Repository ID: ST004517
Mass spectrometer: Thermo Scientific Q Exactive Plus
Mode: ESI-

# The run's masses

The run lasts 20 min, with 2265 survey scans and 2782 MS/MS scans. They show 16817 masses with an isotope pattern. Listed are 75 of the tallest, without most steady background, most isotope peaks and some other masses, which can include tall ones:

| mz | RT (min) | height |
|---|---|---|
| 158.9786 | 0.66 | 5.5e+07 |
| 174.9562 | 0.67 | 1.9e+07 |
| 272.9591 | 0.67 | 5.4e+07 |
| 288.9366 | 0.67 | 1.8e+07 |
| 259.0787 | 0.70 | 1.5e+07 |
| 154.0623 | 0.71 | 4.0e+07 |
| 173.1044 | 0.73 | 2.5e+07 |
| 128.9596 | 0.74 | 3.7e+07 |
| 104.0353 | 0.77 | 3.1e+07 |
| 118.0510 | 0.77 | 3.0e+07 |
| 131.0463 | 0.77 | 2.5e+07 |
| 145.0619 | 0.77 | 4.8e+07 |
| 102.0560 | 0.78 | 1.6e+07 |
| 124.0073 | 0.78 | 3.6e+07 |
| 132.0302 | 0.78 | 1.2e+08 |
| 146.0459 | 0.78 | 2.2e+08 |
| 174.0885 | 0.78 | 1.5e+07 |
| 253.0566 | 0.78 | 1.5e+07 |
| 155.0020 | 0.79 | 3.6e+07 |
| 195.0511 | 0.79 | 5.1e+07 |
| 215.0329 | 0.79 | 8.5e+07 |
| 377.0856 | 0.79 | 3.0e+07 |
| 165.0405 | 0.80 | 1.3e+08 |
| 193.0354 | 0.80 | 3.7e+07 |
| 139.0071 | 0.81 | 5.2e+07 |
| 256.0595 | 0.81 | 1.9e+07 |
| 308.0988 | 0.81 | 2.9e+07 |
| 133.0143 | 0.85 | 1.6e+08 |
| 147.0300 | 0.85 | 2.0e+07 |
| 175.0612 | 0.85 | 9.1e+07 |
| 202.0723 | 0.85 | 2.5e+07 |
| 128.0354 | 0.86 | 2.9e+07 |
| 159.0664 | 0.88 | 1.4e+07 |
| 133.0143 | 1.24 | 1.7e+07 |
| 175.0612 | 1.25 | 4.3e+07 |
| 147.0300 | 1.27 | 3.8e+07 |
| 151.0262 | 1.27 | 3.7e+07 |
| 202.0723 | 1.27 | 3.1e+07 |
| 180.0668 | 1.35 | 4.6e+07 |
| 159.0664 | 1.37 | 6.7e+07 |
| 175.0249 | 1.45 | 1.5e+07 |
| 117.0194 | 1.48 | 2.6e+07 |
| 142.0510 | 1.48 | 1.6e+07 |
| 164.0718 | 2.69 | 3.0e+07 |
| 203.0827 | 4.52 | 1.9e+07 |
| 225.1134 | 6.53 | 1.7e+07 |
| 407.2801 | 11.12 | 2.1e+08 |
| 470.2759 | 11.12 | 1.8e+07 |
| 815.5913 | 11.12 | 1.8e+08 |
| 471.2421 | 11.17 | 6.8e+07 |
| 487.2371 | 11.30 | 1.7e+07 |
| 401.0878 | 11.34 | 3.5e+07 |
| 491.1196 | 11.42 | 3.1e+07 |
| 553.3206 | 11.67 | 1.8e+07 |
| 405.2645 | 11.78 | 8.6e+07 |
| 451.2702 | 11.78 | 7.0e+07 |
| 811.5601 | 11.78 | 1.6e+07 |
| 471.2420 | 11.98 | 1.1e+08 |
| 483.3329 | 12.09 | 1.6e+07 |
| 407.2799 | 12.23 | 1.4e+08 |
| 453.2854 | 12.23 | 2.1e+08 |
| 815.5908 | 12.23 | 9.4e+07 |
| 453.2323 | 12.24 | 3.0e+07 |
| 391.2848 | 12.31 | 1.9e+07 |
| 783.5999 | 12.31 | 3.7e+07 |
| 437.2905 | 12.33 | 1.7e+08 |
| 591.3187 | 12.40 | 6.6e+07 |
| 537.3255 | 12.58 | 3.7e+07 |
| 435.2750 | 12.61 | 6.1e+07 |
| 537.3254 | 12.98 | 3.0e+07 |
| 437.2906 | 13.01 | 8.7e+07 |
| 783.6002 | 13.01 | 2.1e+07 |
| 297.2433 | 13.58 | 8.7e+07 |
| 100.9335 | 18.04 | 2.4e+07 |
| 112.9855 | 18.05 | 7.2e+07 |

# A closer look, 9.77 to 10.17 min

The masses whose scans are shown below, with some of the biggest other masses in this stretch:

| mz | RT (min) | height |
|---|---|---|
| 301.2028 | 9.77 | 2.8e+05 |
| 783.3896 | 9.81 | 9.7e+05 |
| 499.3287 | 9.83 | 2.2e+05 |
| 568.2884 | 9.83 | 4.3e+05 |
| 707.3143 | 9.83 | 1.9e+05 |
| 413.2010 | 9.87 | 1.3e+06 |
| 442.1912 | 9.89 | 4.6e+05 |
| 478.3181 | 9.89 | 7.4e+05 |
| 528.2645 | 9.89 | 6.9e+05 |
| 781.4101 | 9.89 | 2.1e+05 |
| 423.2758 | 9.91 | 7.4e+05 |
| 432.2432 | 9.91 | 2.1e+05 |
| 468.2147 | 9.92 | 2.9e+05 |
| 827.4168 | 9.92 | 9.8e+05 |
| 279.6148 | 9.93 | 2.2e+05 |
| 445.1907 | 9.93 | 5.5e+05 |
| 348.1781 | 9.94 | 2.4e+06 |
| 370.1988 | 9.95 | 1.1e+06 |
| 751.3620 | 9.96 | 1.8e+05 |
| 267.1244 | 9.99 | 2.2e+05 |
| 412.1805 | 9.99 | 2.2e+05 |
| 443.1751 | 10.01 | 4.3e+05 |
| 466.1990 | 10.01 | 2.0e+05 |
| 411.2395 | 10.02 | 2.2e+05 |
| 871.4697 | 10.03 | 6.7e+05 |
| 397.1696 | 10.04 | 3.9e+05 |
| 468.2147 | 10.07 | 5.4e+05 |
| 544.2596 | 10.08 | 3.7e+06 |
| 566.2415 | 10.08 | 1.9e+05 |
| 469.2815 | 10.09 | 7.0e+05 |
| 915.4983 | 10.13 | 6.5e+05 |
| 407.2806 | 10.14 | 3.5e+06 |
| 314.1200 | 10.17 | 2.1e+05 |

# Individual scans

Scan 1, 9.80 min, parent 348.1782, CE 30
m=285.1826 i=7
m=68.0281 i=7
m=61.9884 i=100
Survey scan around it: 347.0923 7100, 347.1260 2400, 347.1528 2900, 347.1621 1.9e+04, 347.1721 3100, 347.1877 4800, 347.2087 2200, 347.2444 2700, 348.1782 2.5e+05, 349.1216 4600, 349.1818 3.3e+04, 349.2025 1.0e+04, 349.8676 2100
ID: Tentative composition C14H26N3O7-.

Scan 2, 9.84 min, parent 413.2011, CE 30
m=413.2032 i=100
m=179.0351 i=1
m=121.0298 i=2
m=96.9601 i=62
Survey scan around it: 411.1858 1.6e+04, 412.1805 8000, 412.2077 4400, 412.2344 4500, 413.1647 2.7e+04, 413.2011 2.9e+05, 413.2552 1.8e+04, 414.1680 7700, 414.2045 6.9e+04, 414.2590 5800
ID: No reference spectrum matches. Ranked ion formulas (unconfirmed): C21H33O6S- 0.81. Top candidate: [M-H]- of C21H34O6S.

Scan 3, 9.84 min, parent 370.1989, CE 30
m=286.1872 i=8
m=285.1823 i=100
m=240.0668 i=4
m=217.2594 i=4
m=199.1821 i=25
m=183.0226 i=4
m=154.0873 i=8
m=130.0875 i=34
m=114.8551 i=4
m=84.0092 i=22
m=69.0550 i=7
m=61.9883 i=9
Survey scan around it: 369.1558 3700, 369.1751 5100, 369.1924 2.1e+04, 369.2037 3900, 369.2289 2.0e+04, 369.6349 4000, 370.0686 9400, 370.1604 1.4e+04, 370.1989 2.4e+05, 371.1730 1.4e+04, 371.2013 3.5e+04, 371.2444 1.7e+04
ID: Formula only (level 4): C17H29N3O6, [M-H]-.
Peak assignments:
84.0092 C3H2NO2-
130.0875 C6H12NO2-
154.0873 C8H12NO2-
199.1821 C11H23N2O-
285.1823 C14H25N2O4- (C3H3NO2 lost)

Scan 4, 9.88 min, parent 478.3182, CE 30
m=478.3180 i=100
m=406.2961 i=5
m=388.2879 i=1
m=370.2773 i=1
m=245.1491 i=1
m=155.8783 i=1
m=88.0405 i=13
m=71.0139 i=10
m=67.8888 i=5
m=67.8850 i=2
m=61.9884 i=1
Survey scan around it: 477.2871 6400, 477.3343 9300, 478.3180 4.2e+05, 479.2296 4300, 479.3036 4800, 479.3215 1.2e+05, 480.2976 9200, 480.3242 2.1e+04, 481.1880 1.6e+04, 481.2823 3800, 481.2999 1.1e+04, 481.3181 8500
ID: The ion is C27H44NO6-. Class: Steroids and steroid derivatives.
Peak assignments:
71.0139 C3H3O2-
88.0405 C3H6NO2-
406.2961 C24H40NO4- (C3H4O2 lost)
478.3180 C27H44NO6- precursor

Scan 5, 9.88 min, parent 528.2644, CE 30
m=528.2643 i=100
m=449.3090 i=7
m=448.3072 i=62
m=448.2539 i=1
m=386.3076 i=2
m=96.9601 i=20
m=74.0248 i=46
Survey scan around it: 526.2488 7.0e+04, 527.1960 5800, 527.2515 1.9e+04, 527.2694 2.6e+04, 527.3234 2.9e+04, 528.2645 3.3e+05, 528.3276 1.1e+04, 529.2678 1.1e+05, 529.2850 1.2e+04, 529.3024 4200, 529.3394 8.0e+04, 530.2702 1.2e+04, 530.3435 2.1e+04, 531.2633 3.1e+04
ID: Tentatively CC(CCC(=O)NCC(=O)O)C1CCC2C3C(O)CC4CC(OS(=O)(=O)O)CCC4(C)C3CCC12C or a related isomer (C26H43NO8S, [M-H]-). Class: Steroids and steroid derivatives.
Candidates for C26H43NO8S [M-H]-, with the chance of each:
0.15 CC(CCC(=O)NCC(=O)O)C1CCC2C3C(O)CC4CC(OS(=O)(=O)O)CCC4(C)C3CCC12C
0.12 glycochenodeoxycholic acid 7-sulfate, CC(CCC(=O)NCC(=O)O)C1CCC2C3C(OS(=O)(=O)O)CC4CC(O)CCC4(C)C3CCC12C
0.05 glycodeoxycholic acid 3-sulfate, CC(CCC(=O)NCC(=O)O)C1CCC2C3CCC4CC(OS(=O)(=O)O)CCC4(C)C3CC(O)C12C
0.68 none of these
Peak assignments:
74.0248 C2H4NO2-
96.9601 HO4S-
448.3072 C26H42NO5- (SO3 lost)
528.2643 C26H42NO8S- precursor

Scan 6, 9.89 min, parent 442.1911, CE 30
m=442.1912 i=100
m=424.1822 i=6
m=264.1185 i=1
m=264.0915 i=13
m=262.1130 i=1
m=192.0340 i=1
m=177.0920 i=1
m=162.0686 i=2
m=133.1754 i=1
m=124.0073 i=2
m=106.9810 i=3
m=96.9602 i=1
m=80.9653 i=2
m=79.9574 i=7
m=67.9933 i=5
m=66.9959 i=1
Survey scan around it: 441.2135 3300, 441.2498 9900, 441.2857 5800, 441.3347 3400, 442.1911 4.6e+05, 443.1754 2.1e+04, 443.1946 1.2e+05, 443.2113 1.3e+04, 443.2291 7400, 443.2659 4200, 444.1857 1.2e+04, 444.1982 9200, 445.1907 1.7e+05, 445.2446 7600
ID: Ion C21H32NO7S-, likely [M-H]- of C21H33NO7S; structure open.
Peak assignments:
80.9653 HO3S-
96.9602 HO4S-
106.9810 C2H3O3S-
124.0073 C2H6NO3S-
162.0686 C10H10O2-•
177.0920 C11H13O2-
192.0340 C6H10NO4S-
264.0915 C10H18NO5S-
442.1912 C21H32NO7S- precursor

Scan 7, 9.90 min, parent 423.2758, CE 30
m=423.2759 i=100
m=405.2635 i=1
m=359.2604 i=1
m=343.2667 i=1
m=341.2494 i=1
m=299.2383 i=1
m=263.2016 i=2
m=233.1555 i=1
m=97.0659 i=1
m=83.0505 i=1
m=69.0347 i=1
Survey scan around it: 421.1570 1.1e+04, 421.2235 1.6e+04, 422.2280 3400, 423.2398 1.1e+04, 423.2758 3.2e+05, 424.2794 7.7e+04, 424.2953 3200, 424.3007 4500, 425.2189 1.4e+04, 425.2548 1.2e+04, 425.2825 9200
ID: The ion is C24H39O6-. Class: Steroids and steroid derivatives.
Peak assignments:
69.0347 C4H5O-
83.0505 C5H7O-
97.0659 C6H9O-
233.1555 C15H21O2-
263.2016 C17H27O2-
299.2383 C21H31O-
341.2494 C23H33O2-
405.2635 C24H37O5- (H2O lost)
423.2759 C24H39O6- precursor

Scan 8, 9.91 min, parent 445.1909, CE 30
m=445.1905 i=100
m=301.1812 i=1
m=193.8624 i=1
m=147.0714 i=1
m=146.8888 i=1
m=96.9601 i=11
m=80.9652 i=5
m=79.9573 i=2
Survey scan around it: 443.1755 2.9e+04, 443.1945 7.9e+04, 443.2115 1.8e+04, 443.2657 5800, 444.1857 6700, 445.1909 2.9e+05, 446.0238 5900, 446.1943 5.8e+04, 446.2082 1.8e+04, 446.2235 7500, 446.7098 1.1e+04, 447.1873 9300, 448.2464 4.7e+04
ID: Ion C21H33O8S-, likely [M-H]- of C21H34O8S; structure open.
Candidates for C21H34O8S [M-H]-, with the chance of each:
0.34 Ptilosteroid A, C=CC1C(O)C(O)C2C3CCC4C(O)C(O)C(OS(=O)(=O)O)CC4(C)C3CCC12C
0.03 CC12CCC(O)CC1CCC1C2C(O)CC2(C)C1CCC2(O)C(=O)COS(=O)(=O)O (in silico)
0.63 none of these
Peak assignments:
80.9652 HO3S-
96.9601 HO4S-
301.1812 C19H25O3-
445.1905 C21H33O8S- precursor

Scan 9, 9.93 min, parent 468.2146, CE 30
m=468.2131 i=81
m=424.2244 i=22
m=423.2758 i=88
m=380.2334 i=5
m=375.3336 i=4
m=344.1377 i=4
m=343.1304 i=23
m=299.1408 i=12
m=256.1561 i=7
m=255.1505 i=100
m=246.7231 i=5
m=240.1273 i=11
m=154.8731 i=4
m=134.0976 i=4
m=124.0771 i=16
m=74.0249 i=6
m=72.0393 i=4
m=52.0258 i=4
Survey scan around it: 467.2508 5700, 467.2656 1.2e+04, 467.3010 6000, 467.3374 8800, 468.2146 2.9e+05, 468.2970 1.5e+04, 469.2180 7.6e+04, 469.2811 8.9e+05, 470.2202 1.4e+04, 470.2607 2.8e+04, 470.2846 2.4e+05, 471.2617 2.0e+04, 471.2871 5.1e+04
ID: Ion C25H30N3O6-, likely [M-H]- of C25H31N3O6; structure open.
Peak assignments:
74.0249 C2H4NO2-
124.0771 C7H10NO-
240.1273 C15H16N2O-•
255.1505 C16H19N2O-
299.1408 C17H19N2O3-
343.1304 C18H19N2O5-
380.2334 C23H30N3O2- (C2O4 lost)
424.2244 C24H30N3O4- (CO2 lost)
468.2131 C25H30N3O6- precursor

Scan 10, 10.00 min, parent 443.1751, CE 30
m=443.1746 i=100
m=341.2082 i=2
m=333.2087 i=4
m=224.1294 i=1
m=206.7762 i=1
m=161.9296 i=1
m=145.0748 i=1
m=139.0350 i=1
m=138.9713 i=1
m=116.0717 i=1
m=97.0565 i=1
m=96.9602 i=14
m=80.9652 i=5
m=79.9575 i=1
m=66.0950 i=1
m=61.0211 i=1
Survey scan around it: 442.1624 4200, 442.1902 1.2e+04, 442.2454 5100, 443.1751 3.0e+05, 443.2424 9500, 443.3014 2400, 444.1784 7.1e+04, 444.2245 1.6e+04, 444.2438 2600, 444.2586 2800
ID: The ion is C21H31O8S-. Class: Steroids and steroid derivatives. This scan alone may not settle the call.
Peak assignments:
80.9652 HO3S-
96.9602 HO4S-
138.9713 C2H3O5S-
443.1746 C21H31O8S- precursor

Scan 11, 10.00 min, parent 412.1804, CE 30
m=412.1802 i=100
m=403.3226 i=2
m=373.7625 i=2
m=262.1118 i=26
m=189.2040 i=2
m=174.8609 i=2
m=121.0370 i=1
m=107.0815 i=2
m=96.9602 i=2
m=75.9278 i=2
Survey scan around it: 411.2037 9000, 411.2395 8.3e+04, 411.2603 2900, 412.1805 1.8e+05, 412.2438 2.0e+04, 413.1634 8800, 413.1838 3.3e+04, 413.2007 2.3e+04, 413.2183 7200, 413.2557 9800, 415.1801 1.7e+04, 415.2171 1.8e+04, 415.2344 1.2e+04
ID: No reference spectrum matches. Ranked ion formulas (unconfirmed): C20H30NO6S- 0.35.

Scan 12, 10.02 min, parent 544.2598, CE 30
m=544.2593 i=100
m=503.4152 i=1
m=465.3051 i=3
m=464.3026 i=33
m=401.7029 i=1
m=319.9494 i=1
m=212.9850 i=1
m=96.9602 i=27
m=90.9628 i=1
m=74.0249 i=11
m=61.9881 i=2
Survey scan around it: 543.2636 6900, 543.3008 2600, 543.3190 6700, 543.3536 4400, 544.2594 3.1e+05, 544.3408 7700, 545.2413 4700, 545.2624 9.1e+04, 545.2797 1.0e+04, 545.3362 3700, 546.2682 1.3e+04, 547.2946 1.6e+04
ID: Tentatively CC(CCC(=O)NCC(=O)O)C1CCC2C3C(O)CC4CC(OS(=O)(=O)O)CCC4(C)C3CC(O)C12C or a related isomer (C26H43NO9S, [M-H]-). Class: Steroids and steroid derivatives.
Candidates for C26H43NO9S [M-H]-, with the chance of each:
0.13 CC(CCC(=O)NCC(=O)O)C1CCC2C3C(O)CC4CC(OS(=O)(=O)O)CCC4(C)C3CC(O)C12C
0.10 CC(CCC(=O)NCC(=O)O)C1CCC2C3C(OS(=O)(=O)O)CC4CC(O)CCC4(C)C3CC(O)C12C
0.06 Cholane glycine derivative, CC(CCC(=O)NCC(=O)O)C1CCC2C3C(O)CC4CC(O)CCC4(C)C3CC(OS(=O)(=O)O)C12C
0.71 none of these
Peak assignments:
74.0249 C2H4NO2-
96.9602 HO4S-
464.3026 C26H42NO6- (SO3 lost)
544.2593 C26H42NO9S- precursor

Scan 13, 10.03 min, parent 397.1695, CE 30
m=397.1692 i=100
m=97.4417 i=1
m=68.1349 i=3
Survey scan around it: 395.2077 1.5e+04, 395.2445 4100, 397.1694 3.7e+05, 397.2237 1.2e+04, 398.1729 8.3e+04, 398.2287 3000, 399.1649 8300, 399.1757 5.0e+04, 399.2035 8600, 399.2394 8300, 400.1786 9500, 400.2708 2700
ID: Tentative composition C20H29O6S-. This ion alone may not settle the call.

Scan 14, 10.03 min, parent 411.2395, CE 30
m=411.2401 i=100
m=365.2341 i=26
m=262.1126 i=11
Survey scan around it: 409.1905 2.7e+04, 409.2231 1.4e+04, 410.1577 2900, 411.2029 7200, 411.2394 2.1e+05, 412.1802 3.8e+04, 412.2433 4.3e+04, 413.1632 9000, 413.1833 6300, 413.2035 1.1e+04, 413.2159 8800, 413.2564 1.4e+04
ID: The ion is C22H35O7-. This scan alone may not settle the call.
Peak assignments:
365.2341 C21H33O5- (CH2O2 lost)
411.2401 C22H35O7- precursor

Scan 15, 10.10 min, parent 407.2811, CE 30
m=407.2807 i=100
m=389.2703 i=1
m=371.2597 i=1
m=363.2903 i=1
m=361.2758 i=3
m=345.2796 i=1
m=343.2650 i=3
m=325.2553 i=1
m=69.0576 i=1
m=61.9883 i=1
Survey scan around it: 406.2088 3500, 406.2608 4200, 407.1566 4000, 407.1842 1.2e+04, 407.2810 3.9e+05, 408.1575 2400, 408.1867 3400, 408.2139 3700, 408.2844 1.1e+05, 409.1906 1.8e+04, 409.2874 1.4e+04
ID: The ion is C24H39O5-.
Peak assignments:
343.2650 C23H35O2- (CH2O2 + H2O lost)
345.2796 C23H37O2- (CH2O3 lost)
361.2758 C23H37O3- (CH2O2 lost)
363.2903 C23H39O3- (CO2 lost)
371.2597 C24H35O3- (2 H2O lost)
389.2703 C24H37O4- (H2O lost)
407.2807 C24H39O5- precursor

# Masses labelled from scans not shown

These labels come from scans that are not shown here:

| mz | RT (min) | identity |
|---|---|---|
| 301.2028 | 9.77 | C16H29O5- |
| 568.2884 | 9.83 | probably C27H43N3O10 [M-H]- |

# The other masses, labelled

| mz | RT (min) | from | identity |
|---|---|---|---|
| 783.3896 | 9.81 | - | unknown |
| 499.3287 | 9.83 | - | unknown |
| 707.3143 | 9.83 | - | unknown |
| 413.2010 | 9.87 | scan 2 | unknown |
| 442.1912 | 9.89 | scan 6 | probably C21H33NO7S [M-H]- |
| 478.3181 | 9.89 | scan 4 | C27H44NO6- |
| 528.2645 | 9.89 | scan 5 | tentatively CC(CCC(=O)NCC(=O)O)C1CCC2C3C(O)CC4CC(OS(=O)(=O)O)CCC4(C)C3CCC12C or an isomer, C26H43NO8S [M-H]- |
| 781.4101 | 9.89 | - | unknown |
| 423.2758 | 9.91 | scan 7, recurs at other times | C24H39O6- (perhaps background, or a peak's tail) |
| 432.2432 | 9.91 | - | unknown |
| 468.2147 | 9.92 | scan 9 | probably C25H31N3O6 [M-H]- |
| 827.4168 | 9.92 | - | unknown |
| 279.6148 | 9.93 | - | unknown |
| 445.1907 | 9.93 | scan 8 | probably C21H34O8S [M-H]- |
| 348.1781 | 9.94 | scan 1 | tentatively C14H26N3O7- |
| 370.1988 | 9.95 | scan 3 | probably C17H29N3O6 [M-H]- |
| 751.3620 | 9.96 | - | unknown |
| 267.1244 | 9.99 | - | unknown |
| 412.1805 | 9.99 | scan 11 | unknown |
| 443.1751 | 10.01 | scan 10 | probably C21H31O8S- |
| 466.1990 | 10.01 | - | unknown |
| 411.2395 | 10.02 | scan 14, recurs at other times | probably C22H35O7- (perhaps background, or a peak's tail) |
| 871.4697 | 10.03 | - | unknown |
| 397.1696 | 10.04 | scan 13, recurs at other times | tentatively C20H29O6S- (perhaps background, or a peak's tail) |
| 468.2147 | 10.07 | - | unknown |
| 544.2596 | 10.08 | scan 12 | tentatively CC(CCC(=O)NCC(=O)O)C1CCC2C3C(O)CC4CC(OS(=O)(=O)O)CCC4(C)C3CC(O)C12C or an isomer, C26H43NO9S [M-H]- |
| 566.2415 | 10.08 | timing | probably [M+Na-2H]- of the molecule that gives 544.2596 (C26H43NO9S) |
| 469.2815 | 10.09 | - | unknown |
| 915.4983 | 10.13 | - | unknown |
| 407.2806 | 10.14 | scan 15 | C24H39O5- |
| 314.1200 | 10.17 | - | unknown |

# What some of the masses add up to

- At 10.08 min, 2 masses probably come from one molecule, tentatively CC(CCC(=O)NCC(=O)O)C1CCC2C3C(O)CC4CC(OS(=O)(=O)O)CCC4(C)C3CC(O)C12C or an isomer (C26H43NO9S): 544.2596 [M-H]- and 566.2415 [M+Na-2H]-.